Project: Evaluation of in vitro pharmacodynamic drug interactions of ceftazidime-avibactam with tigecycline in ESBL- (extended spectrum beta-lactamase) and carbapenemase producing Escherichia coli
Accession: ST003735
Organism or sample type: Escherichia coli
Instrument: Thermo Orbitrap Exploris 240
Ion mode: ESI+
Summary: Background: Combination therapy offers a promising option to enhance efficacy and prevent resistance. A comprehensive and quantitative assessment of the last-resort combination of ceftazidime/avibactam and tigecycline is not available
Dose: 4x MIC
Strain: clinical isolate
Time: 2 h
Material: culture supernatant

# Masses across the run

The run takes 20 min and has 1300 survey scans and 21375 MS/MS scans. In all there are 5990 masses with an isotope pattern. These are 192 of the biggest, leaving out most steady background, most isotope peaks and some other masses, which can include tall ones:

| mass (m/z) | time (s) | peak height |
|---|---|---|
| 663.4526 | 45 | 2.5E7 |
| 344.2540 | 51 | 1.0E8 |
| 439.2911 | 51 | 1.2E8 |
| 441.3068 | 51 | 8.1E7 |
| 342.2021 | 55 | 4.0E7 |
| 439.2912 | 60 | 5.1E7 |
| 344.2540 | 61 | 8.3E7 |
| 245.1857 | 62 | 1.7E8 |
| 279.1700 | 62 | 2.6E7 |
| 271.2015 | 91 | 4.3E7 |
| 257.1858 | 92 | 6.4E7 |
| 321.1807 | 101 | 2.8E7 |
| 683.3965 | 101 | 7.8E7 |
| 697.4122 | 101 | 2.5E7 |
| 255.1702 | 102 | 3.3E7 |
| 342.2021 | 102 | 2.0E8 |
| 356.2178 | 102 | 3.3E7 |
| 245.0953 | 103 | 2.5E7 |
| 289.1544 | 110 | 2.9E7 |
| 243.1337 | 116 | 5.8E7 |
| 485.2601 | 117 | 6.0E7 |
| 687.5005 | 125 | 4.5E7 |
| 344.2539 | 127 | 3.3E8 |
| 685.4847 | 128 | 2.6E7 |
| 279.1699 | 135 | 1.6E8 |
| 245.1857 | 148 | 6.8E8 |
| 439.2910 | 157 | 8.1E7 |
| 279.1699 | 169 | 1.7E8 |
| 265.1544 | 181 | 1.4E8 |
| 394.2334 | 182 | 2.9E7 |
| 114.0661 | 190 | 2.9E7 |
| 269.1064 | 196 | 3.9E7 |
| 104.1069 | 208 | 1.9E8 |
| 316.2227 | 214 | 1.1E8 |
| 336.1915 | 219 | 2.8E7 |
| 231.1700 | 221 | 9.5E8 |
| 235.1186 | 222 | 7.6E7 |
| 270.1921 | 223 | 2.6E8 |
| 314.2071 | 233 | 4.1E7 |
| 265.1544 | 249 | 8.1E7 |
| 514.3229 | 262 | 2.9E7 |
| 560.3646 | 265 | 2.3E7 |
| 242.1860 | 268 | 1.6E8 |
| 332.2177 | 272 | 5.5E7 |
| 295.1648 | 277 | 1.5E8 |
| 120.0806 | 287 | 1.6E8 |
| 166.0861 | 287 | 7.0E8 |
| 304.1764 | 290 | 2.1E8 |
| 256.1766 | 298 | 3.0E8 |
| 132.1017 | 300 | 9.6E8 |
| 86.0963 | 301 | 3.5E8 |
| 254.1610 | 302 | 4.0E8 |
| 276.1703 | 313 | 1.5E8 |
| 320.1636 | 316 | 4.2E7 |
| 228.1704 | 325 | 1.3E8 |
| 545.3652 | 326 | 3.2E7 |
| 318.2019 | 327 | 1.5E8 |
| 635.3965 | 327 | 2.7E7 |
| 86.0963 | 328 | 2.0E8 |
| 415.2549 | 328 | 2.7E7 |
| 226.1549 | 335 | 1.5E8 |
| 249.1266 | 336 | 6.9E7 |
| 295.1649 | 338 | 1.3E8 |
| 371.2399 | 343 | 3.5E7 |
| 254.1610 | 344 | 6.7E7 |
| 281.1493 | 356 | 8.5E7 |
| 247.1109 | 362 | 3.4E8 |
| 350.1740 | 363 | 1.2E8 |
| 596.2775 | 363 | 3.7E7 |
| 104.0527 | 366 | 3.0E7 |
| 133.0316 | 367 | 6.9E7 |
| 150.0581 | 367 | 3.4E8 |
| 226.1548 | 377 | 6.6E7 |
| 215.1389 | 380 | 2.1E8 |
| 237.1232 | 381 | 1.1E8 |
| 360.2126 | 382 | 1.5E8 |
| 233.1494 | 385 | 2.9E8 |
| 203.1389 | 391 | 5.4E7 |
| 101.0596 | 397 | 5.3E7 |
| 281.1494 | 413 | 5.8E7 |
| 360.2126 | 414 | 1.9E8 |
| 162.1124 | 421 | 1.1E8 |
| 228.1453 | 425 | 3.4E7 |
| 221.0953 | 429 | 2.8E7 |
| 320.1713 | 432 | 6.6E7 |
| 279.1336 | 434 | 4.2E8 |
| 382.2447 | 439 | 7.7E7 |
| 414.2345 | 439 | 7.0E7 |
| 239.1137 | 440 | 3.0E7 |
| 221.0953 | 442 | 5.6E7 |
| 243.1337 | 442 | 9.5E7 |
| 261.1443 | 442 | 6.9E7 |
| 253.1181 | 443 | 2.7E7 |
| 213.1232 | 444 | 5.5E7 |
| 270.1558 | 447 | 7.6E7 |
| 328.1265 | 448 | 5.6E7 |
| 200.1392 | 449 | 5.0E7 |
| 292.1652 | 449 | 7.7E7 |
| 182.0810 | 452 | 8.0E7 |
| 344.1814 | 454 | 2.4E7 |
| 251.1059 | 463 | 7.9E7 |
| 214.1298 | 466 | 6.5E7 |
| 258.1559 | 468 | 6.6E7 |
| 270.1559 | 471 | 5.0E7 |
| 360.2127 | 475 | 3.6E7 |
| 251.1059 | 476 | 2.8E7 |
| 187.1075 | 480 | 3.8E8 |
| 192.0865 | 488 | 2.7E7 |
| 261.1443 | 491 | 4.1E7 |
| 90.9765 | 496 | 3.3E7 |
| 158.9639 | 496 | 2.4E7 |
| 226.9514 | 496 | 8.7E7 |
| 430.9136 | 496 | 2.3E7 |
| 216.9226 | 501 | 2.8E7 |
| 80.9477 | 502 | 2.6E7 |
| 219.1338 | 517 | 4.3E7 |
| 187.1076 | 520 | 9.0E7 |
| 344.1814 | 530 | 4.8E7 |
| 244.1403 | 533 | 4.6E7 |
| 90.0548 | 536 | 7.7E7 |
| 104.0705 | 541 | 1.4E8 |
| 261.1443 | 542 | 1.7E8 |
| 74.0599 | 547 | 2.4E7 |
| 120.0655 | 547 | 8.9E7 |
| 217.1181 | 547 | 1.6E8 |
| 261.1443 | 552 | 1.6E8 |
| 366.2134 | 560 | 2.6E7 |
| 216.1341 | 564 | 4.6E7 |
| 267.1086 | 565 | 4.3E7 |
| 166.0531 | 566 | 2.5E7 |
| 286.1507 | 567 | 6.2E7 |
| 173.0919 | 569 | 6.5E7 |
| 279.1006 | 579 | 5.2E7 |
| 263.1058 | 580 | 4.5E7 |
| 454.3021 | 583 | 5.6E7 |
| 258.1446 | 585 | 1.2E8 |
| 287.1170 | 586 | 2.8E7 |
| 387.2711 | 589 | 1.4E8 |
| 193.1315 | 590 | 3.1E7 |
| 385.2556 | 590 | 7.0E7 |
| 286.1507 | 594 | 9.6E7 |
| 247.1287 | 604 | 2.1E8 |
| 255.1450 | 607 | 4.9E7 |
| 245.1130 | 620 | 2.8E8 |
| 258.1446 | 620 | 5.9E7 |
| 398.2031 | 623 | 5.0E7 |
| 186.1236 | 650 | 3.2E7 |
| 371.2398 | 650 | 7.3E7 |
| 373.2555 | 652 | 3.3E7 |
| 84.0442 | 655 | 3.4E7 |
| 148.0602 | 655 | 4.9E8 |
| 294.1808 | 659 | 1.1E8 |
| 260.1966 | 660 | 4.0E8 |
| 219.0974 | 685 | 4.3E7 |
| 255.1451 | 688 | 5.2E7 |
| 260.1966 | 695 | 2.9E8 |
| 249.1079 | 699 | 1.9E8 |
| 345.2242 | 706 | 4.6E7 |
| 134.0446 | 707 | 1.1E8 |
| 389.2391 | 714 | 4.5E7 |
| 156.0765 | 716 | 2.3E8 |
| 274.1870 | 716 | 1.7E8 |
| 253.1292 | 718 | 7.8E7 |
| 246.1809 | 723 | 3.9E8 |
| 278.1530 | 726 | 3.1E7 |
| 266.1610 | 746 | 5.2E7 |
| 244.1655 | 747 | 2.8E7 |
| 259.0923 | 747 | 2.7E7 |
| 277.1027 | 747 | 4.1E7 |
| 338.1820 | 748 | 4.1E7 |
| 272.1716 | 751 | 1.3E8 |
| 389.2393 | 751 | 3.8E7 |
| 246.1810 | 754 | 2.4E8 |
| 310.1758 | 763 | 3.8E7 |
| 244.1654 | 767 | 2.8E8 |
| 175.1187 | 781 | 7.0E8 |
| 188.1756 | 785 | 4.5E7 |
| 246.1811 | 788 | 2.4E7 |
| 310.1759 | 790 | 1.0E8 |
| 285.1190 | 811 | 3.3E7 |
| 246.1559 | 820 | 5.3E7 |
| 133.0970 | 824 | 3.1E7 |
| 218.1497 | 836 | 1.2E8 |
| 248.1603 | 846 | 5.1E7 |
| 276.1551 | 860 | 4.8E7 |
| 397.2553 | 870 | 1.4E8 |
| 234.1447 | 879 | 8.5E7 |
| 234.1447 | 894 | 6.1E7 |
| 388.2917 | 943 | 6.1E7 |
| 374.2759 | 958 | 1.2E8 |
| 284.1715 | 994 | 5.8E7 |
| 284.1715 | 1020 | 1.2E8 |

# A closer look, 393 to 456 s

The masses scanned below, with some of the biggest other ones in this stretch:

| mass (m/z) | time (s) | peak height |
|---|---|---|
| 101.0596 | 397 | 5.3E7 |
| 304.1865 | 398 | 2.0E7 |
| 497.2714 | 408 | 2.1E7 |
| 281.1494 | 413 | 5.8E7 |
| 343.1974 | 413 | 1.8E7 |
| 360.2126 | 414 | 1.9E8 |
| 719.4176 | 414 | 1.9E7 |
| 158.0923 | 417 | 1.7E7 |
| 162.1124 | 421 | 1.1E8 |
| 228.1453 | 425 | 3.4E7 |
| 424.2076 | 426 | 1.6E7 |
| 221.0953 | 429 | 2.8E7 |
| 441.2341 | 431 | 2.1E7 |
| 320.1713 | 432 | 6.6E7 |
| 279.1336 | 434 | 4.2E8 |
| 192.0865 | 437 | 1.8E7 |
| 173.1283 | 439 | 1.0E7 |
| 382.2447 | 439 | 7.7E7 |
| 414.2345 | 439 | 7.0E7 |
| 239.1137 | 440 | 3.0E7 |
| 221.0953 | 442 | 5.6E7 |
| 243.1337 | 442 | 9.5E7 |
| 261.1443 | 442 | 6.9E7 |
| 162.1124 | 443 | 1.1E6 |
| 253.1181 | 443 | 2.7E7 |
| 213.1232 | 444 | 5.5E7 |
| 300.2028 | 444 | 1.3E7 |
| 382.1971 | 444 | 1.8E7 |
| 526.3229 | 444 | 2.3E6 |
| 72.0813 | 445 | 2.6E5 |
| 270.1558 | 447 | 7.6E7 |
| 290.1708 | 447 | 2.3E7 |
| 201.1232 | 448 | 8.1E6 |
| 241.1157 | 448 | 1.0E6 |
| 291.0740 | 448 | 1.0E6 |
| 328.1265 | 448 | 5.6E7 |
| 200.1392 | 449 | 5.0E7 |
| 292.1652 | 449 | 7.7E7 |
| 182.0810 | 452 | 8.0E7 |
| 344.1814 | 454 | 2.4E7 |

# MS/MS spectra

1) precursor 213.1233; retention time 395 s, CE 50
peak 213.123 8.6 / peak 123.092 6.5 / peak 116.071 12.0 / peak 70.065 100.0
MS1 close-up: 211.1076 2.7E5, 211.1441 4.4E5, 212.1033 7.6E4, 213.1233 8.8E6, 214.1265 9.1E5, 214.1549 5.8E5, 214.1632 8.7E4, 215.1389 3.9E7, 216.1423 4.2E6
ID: Tentatively Pro-Pro, O=C(O)C1CCCN1C(=O)C1CCCN1 or a related isomer (C10H16N2O3, [M+H]+). Likely class: Carboxylic acids and derivatives.
Annotated peaks: 70.065 C4H8N+ (C6H9NO3 lost); 116.071 C5H10NO2+ (C5H7NO lost); 123.092 C7H11N2+ (C3H6O3 lost); 213.123 precursor

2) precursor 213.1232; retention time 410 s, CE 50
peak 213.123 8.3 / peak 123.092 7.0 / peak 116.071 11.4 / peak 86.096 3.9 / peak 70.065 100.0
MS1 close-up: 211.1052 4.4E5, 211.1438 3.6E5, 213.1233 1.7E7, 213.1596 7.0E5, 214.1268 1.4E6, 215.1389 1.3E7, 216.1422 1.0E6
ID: The ion is C10H17N2O3+. Likely class: Carboxylic acids and derivatives.
Annotated peaks: 70.065 C4H8N+ (C6H9NO3 lost); 116.071 C5H10NO2+ (C5H7NO lost); 123.092 C7H11N2+ (C3H6O3 lost); 213.123 precursor

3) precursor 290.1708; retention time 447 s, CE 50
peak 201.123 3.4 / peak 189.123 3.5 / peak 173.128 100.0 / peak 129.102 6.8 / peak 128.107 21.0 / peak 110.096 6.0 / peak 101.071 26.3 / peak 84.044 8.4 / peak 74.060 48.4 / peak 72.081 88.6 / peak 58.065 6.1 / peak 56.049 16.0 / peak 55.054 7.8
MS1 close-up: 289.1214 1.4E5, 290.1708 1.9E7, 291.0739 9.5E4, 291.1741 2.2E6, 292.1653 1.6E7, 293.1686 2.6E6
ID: Tentatively Thr-Val-Ala, CC(NC(=O)C(NC(=O)C(N)C(C)O)C(C)C)C(=O)O or a related isomer (C12H23N3O5, [M+H]+).
Annotated peaks: 55.054 C4H7+; 56.049 C3H6N+; 58.065 C3H8N+; 72.081 C4H10N+; 74.060 C3H8NO+; 84.044 C4H6NO+; 101.071 C4H9N2O+ (C8H15NO4 lost); 110.096 C7H12N+ (C5H12N2O5 lost); 128.107 C7H14NO+ (C5H10N2O4 lost); 129.102 C6H13N2O+ (C6H11NO4 lost); 173.128 C8H17N2O2+ (C4H7NO3 lost)

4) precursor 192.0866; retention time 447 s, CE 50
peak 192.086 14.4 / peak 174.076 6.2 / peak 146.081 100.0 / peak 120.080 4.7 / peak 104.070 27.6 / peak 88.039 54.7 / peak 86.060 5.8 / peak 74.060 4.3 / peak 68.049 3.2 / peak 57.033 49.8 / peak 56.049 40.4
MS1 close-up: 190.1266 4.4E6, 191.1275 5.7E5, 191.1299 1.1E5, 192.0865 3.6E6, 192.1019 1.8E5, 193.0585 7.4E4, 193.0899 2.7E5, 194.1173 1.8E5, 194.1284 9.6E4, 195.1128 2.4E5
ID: Likely formula C7H13NO5 ([M+H]+, ion C7H14NO5+). Likely class: Carboxylic acids and derivatives.
Chance of each structure for C7H13NO5 [M+H]+: CC1(C(=O)O)NC(CO)(CO)CO1: 0.34; none of these: 0.66
Annotated peaks: 56.049 C3H6N+ (C4H8O5 lost); 57.033 C3H5O+ (C4H9NO4 lost); 74.060 C3H8NO+ (C4H6O4 lost); 86.060 C4H8NO+ (C3H6O4 lost); 88.039 C3H6NO2+ (C4H8O3 lost); 104.070 C4H10NO2+ (C3H4O3 lost); 146.081 C6H12NO3+ (CH2O2 lost); 174.076 C7H12NO4+ (H2O lost); 192.086 precursor

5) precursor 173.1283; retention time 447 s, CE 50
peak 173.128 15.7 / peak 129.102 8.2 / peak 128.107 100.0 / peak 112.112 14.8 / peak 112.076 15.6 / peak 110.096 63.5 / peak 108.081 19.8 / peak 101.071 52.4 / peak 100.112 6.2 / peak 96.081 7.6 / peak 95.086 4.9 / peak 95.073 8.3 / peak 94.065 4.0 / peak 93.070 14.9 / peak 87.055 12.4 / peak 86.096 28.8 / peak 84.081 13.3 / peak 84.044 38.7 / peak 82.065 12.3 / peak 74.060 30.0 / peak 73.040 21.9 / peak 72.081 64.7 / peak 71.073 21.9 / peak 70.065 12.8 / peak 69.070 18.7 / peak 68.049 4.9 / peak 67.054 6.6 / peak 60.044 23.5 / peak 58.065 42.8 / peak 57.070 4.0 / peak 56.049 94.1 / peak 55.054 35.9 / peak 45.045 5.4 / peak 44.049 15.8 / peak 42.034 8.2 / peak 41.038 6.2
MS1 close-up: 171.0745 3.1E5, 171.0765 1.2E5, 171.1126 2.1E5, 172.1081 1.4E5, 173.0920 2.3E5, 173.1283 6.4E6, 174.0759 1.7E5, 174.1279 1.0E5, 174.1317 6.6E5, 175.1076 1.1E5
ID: The ion is C8H17N2O2+.
Annotated peaks: 41.038 C3H5+ (C5H12N2O2 lost); 42.034 C2H4N+ (C6H13NO2 lost); 44.049 C2H6N+ (C6H11NO2 lost); 55.054 C4H7+ (C4H10N2O2 lost); 56.049 C3H6N+ (C5H11NO2 lost); 58.065 C3H8N+ (C5H9NO2 lost); 60.044 C2H6NO+ (C6H11NO lost); 67.054 C5H7+ (C3H10N2O2 lost); 68.049 C4H6N+ (C4H11NO2 lost); 69.070 C5H9+ (C3H8N2O2 lost); 70.065 C4H8N+ (C4H9NO2 lost); 72.081 C4H10N+ (C4H7NO2 lost); 73.040 C2H5N2O+ (C6H12O lost); 74.060 C3H8NO+ (C5H9NO lost); 82.065 C5H8N+ (C3H9NO2 lost); 84.044 C4H6NO+ (C4H11NO lost); 84.081 C5H10N+ (C3H7NO2 lost); 86.096 C5H12N+ (C3H5NO2 lost); 87.055 C3H7N2O+ (C5H10O lost); 93.070 C7H9+; 95.086 C7H11+ (CH6N2O2 lost); 96.081 C6H10N+ (C2H7NO2 lost); 100.112 C6H14N+ (C2H3NO2 lost); 101.071 C4H9N2O+ (C4H8O lost); 108.081 C7H10N+; 110.096 C7H12N+ (CH5NO2 lost); 112.076 C6H10NO+ (C2H7NO lost); 112.112 C7H14N+ (CH3NO2 lost); 128.107 C7H14NO+ (CH3NO lost); 129.102 C6H13N2O+ (C2H4O lost); 173.128 precursor

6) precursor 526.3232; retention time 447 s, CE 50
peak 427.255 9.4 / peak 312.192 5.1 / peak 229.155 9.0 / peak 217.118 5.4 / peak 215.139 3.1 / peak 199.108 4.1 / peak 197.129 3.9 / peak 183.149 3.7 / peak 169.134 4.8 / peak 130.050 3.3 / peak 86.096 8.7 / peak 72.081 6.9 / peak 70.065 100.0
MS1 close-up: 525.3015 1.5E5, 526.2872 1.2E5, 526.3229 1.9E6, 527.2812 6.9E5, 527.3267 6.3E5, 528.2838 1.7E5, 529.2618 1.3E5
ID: Likely formula C25H43N5O7 ([M+H]+, ion C25H44N5O7+). Likely class: Polypeptides.
Annotated peaks: 70.065 C4H8N+; 72.081 C4H10N+; 86.096 C5H12N+; 169.134 C9H17N2O+; 199.108 C9H15N2O3+; 217.118 C9H17N2O4+; 229.155 C11H21N2O3+; 312.192 C15H26N3O4+; 427.255 C20H35N4O6+ (C5H9NO lost)

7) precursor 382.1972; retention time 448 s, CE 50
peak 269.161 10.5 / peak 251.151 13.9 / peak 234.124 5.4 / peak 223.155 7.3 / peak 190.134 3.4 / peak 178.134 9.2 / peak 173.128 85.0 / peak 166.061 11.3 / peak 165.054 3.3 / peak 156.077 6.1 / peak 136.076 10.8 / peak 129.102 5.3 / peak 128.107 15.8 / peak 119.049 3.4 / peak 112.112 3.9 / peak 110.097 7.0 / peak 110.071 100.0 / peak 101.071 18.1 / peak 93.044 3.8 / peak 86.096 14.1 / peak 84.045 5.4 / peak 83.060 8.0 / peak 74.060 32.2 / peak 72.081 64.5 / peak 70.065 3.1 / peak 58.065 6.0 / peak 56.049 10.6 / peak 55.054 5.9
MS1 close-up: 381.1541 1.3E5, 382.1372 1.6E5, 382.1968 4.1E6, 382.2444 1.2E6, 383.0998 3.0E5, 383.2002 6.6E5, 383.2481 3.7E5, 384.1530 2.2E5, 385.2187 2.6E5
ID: Likely formula C18H27N3O6 ([M+H]+, ion C18H28N3O6+). Likely class: Polypeptides.
Chance of each structure for C18H27N3O6 [M+H]+: Thr-Val-Tyr, CC(C)C(NC(=O)C(N)C(C)O)C(=O)NC(Cc1ccc(O)cc1)C(=O)O: 0.50; Val-Thr-Tyr, CC(C)C(N)C(=O)NC(C(=O)NC(Cc1ccc(O)cc1)C(=O)O)C(C)O: 0.04; none of these: 0.46
Annotated peaks: 55.054 C4H7+; 56.049 C3H6N+; 58.065 C3H8N+; 72.081 C4H10N+; 74.060 C3H8NO+; 83.060 C4H7N2+; 84.045 C4H6NO+; 86.096 C5H12N+; 101.071 C4H9N2O+; 110.071 C5H8N3+; 110.097 C7H12N+; 128.107 C7H14NO+; 129.102 C6H13N2O+; 136.076 C8H10NO+; 156.077 C6H10N3O2+; 166.061 C7H8N3O2+; 173.128 C8H17N2O2+; 178.134 C10H16N3+; 234.124 C12H16N3O2+ (C6H12O4 lost); 251.151 C14H21NO3+•

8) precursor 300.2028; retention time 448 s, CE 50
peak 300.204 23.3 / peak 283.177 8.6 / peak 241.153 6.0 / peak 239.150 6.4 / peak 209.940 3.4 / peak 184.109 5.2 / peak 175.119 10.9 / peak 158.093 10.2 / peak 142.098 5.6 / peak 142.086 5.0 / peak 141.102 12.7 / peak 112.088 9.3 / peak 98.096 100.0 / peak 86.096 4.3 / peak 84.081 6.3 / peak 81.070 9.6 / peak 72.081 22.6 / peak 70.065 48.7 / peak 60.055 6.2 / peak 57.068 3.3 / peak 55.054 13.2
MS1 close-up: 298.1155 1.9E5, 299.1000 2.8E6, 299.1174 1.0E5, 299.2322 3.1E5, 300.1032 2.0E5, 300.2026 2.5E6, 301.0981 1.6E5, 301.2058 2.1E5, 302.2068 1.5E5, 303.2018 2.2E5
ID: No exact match. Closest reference: Valylarginine, CC(C)C(N)C(=O)NC(CCCN=C(N)N)C(=O)O ([M+H]+ 274.1874), shifted by +26.0157 (+C2H2). Likely C13H25N5O3, observed as [M+H]+. Treat the relationship as a lead only.
Annotated peaks: 55.054 C4H7+; 70.065 C4H8N+; 72.081 C4H10N+; 81.070 C6H9+; 84.081 C5H10N+; 86.096 C5H12N+; 98.096 C6H12N+; 112.088 C5H10N3+ (C8H16N2O3 lost); 141.102 C7H13N2O+ (C6H13N3O2 lost); 142.086 C7H12NO2+ (C6H14N4O lost); 158.093 C6H12N3O2+ (C7H14N2O lost); 175.119 C6H15N4O2+ (C7H11NO lost); 239.150 C11H19N4O2+ (C2H7NO lost); 283.177 C13H23N4O3+ (NH3 lost); 300.204 precursor

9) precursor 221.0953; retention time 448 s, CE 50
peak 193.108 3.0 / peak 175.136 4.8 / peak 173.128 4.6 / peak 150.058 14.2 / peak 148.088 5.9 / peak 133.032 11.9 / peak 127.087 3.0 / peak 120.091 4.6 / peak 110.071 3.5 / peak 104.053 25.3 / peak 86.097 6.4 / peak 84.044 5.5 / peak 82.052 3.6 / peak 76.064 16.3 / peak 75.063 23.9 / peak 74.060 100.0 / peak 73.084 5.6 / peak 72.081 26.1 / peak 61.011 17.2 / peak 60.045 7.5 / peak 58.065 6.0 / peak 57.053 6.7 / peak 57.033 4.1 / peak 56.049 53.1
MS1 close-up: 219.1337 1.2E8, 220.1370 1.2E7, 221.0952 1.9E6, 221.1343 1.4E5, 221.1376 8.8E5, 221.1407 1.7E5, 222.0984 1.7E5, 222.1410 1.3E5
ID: Likely formula C8H16N2O3S ([M+H]+, ion C8H17N2O3S+).
Chance of each structure for C8H16N2O3S [M+H]+: Alanyl-methionine, CSCCC(NC(=O)C(C)N)C(=O)O: 0.49; none of these: 0.51
Annotated peaks: 56.049 C3H6N+ (C5H11NO3S lost); 57.033 C3H5O+ (C5H12N2O2S lost); 58.065 C3H8N+ (C5H9NO3S lost); 60.045 C2H6NO+ (C6H11NO2S lost); 61.011 C2H5S+ (C6H12N2O3 lost); 72.081 C4H10N+ (C4H7NO3S lost); 74.060 C3H8NO+ (C5H9NO2S lost); 84.044 C4H6NO+ (C4H11NO2S lost); 86.097 C5H12N+ (C3H5NO3S lost); 104.053 C4H10NS+ (C4H7NO3 lost); 133.032 C5H9O2S+ (C3H8N2O lost); 150.058 C5H12NO2S+ (C3H5NO lost); 173.128 C8H17N2O2+ (OS lost)

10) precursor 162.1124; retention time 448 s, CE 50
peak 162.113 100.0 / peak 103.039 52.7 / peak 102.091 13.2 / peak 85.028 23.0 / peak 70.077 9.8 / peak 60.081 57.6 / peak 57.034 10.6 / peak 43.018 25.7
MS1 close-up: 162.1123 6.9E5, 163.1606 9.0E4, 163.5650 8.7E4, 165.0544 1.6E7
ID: The ion is C7H16NO3+. Likely class: Organonitrogen compounds.
Annotated peaks: 43.018 C2H3O+ (C5H13NO2 lost); 57.034 C3H5O+ (C4H11NO2 lost); 60.081 C3H10N+ (C4H6O3 lost); 85.028 C4H5O2+; 102.091 C5H12NO+ (C2H4O2 lost); 103.039 C4H7O3+ (C3H9N lost); 162.113 precursor

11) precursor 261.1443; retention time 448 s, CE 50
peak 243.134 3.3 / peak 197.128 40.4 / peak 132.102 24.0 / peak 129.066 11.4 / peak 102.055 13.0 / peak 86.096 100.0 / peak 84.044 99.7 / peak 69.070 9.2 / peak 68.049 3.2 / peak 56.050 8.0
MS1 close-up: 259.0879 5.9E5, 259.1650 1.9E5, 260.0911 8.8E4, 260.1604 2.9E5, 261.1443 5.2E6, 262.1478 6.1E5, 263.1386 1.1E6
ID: Likely formula C11H20N2O5 ([M+H]+, ion C11H21N2O5+). Likely class: Carboxylic acids and derivatives.
Chance of each structure for C11H20N2O5 [M+H]+: glutamylisoleucine, CCC(C)C(NC(=O)C(N)CCC(=O)O)C(=O)O: 0.43; Glu-Leu, CC(C)CC(NC(=O)C(N)CCC(=O)O)C(=O)O: 0.03; gamma-Glu-Ile, CCC(C)C(NC(=O)CCC(N)C(=O)O)C(=O)O: 0.03; none of these: 0.51
Annotated peaks: 56.050 C3H6N+; 69.070 C5H9+ (C6H12N2O5 lost); 84.044 C4H6NO+ (C7H15NO4 lost); 86.096 C5H12N+ (C6H9NO5 lost); 102.055 C4H8NO2+ (C7H13NO3 lost); 129.066 C5H9N2O2+ (C6H12O3 lost); 132.102 C6H14NO2+ (C5H7NO3 lost); 197.128 C10H17N2O2+ (CH2O2 + H2O lost)

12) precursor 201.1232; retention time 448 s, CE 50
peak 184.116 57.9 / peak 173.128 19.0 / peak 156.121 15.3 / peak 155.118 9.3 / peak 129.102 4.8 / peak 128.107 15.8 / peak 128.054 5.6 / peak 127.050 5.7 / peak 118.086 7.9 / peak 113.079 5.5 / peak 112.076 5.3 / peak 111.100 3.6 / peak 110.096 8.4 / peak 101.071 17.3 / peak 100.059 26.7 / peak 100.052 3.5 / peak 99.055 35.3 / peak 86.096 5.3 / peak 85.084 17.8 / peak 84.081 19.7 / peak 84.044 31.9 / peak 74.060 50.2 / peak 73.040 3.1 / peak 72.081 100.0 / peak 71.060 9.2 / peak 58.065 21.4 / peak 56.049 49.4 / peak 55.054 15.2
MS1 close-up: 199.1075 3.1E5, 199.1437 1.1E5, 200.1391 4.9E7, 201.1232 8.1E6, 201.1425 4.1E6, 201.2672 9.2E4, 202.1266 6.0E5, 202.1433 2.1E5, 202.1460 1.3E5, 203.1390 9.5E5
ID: The ion is C9H17N2O3+.
Chance of each structure for C9H16N2O3 [M+H]+: 3-[(1R)-1-hydroxyethyl]-6-propan-2-ylpiperazine-2,5-dione, CC(C)C1NC(=O)C(C(C)O)NC1=O: 0.15; none of these: 0.85
Annotated peaks: 55.054 C4H7+ (C5H10N2O3 lost); 56.049 C3H6N+ (C6H11NO3 lost); 58.065 C3H8N+ (C6H9NO3 lost); 71.060 C3H7N2+ (C6H10O3 lost); 72.081 C4H10N+ (C5H7NO3 lost); 74.060 C3H8NO+ (C6H9NO2 lost); 84.044 C4H6NO+ (C5H11NO2 lost); 84.081 C5H10N+ (C4H7NO3 lost); 86.096 C5H12N+ (C4H5NO3 lost); 99.055 C4H7N2O+ (C5H10O2 lost); 101.071 C4H9N2O+ (C5H8O2 lost); 110.096 C7H12N+ (C2H5NO3 lost); 112.076 C6H10NO+ (C3H7NO2 lost); 118.086 C5H12NO2+ (C4H5NO lost); 127.050 C5H7N2O2+ (C4H10O lost); 128.107 C7H14NO+ (C2H3NO2 lost); 129.102 C6H13N2O+ (C3H4O2 lost); 155.118 C8H15N2O+ (CH2O2 lost); 173.128 C8H17N2O2+ (CO lost)

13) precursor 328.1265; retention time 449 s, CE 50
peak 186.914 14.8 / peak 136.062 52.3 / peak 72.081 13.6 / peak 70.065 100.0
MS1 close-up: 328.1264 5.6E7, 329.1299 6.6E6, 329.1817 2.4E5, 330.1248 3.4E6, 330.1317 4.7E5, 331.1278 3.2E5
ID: Comes out with scan 3, and together they fit one molecule, C12H23N3O5, as [M+H]+ there and [M+K]+ here. The ion is then C12H23KN3O5+.
Annotated peaks: 70.065 C4H8N+; 72.081 C4H10N+; 136.062 C7H8N2O+•

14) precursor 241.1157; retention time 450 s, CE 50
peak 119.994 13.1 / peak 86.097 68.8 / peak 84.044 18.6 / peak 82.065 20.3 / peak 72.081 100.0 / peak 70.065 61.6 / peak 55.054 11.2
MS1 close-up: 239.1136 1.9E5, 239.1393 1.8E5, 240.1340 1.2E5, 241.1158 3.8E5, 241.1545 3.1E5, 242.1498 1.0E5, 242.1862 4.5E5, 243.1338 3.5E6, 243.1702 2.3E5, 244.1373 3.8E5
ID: Likely formula C9H18N2O4 ([M+Na]+, ion C9H18N2NaO4+).
Annotated peaks: 55.054 C4H7+ (C5H11N2NaO4 lost); 70.065 C4H8N+ (C5H10NNaO4 lost); 72.081 C4H10N+ (C5H8NNaO4 lost); 82.065 C5H8N+ (C4H10NNaO4 lost); 84.044 C4H6NO+ (C5H12NNaO3 lost); 86.097 C5H12N+ (C4H6NNaO4 lost)

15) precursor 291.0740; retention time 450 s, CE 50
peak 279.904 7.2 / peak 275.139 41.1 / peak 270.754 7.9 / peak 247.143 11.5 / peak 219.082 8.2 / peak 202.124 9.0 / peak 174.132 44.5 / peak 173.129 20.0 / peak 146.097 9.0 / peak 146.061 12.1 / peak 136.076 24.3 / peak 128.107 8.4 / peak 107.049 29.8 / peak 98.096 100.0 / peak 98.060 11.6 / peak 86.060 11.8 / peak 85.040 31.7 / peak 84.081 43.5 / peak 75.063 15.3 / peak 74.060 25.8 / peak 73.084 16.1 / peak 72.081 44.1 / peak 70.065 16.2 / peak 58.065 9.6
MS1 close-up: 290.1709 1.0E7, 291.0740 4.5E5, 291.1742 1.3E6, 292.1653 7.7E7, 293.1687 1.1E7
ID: Likely Ser-phe, NC(CO)C(=O)NC(Cc1ccccc1)C(=O)O or a close isomer (C12H16N2O4, [M+K]+). This ion alone may not settle the call. The spectrum may be mixed.
Annotated peaks: 58.065 C3H8N+; 70.065 C4H8N+; 72.081 C4H10N+; 74.060 C3H8NO+; 84.081 C5H10N+; 85.040 C3H5N2O+; 86.060 C4H8NO+; 98.060 C5H8NO+ (C7H8KNO3 lost); 98.096 C6H12N+ (C6H4KNO4 lost); 107.049 C7H7O+ (C5H9KN2O3 lost); 128.107 C7H14NO+ (C5H2KNO3 lost); 136.076 C8H10NO+ (C4H6KNO3 lost); 146.097 C10H12N+ (C2H4KNO4 lost)

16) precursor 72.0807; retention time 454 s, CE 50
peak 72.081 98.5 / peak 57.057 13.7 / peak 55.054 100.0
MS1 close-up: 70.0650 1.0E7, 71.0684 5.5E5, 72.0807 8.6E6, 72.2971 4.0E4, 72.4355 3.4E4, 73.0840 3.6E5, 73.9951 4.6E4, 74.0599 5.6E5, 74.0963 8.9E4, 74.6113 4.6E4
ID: Elutes with scan 7, whose fragments include this mass, so it may be a piece broken off in the ion source. Without that clue: The ion is C4H10N+.
Annotated peaks: 55.054 C4H7+ (NH3 lost); 72.081 precursor

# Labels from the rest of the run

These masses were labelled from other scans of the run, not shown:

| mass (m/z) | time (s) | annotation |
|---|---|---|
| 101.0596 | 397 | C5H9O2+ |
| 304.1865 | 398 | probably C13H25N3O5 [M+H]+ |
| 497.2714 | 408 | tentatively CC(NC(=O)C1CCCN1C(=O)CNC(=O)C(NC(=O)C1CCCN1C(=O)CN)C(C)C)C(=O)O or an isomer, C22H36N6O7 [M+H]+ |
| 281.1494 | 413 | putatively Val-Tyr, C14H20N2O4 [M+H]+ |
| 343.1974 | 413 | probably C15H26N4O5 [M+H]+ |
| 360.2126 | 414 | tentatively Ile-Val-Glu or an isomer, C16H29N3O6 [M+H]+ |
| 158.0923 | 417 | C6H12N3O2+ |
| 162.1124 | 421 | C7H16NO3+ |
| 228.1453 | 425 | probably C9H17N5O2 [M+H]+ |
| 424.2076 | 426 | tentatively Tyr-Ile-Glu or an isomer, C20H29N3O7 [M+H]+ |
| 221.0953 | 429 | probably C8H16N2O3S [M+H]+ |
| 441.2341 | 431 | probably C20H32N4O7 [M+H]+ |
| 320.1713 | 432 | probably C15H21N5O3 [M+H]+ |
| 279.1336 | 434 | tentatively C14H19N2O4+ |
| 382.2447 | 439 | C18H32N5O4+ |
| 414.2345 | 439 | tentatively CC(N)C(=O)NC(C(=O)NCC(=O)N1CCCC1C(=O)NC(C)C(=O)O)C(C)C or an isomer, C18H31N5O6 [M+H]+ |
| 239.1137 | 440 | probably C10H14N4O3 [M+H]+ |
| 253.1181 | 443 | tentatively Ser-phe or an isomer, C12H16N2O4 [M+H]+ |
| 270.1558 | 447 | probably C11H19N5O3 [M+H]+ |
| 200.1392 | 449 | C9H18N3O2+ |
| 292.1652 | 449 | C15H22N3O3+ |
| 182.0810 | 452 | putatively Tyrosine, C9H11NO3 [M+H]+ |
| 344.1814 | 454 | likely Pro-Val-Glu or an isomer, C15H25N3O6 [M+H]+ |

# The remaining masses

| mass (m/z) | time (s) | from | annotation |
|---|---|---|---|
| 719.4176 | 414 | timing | probably [2M+H]+ of the molecule that gives 360.2126 (tentatively Ile-Val-Glu or an isomer) |
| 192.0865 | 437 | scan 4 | probably C7H13NO5 [M+H]+ |
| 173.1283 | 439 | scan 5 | C8H17N2O2+ |
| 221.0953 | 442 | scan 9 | probably C8H16N2O3S [M+H]+ |
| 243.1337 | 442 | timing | probably [M+H-H2O]+ of the molecule that gives 261.1443 (C11H20N2O5) |
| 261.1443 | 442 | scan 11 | probably C11H20N2O5 [M+H]+ |
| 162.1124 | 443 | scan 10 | C7H16NO3+ |
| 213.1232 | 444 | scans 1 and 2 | tentatively Pro-Pro or an isomer, C10H16N2O3 [M+H]+ |
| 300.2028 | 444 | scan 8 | probably C13H25N5O3 [M+H]+ |
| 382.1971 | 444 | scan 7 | probably C18H27N3O6 [M+H]+ |
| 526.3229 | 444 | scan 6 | probably C25H43N5O7 [M+H]+ |
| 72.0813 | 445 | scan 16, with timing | C4H10N+, probably an in-source fragment of the molecule that gives 382.1971 (C18H27N3O6) |
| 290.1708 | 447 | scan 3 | tentatively Thr-Val-Ala or an isomer, C12H23N3O5 [M+H]+ |
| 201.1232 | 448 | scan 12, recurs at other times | C9H17N2O3+ (perhaps background, or a peak's tail) |
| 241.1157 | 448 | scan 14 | probably C9H18N2O4 [M+Na]+ |
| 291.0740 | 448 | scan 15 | likely Ser-phe or an isomer, C12H16N2O4 [M+K]+ (the spectrum may be mixed) |
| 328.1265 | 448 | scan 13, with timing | probably [M+K]+ of the molecule that gives 290.1708 (tentatively Thr-Val-Ala or an isomer) |

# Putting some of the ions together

- At 414 s, 2 masses probably come from one molecule, tentatively Ile-Val-Glu or an isomer (C16H29N3O6): 360.2126 [M+H]+ and 719.4176 [2M+H]+.
- At 442 s, 2 masses probably come from one molecule, C11H20N2O5: 261.1443 [M+H]+ and 243.1337 [M+H-H2O]+.
- At 444 s, 2 masses probably come from one molecule, C18H27N3O6: 382.1971 [M+H]+ and 72.0813 fragment.
- At 447 s, 2 masses probably come from one molecule, tentatively Thr-Val-Ala or an isomer (C12H23N3O5): 290.1708 [M+H]+ and 328.1265 [M+K]+.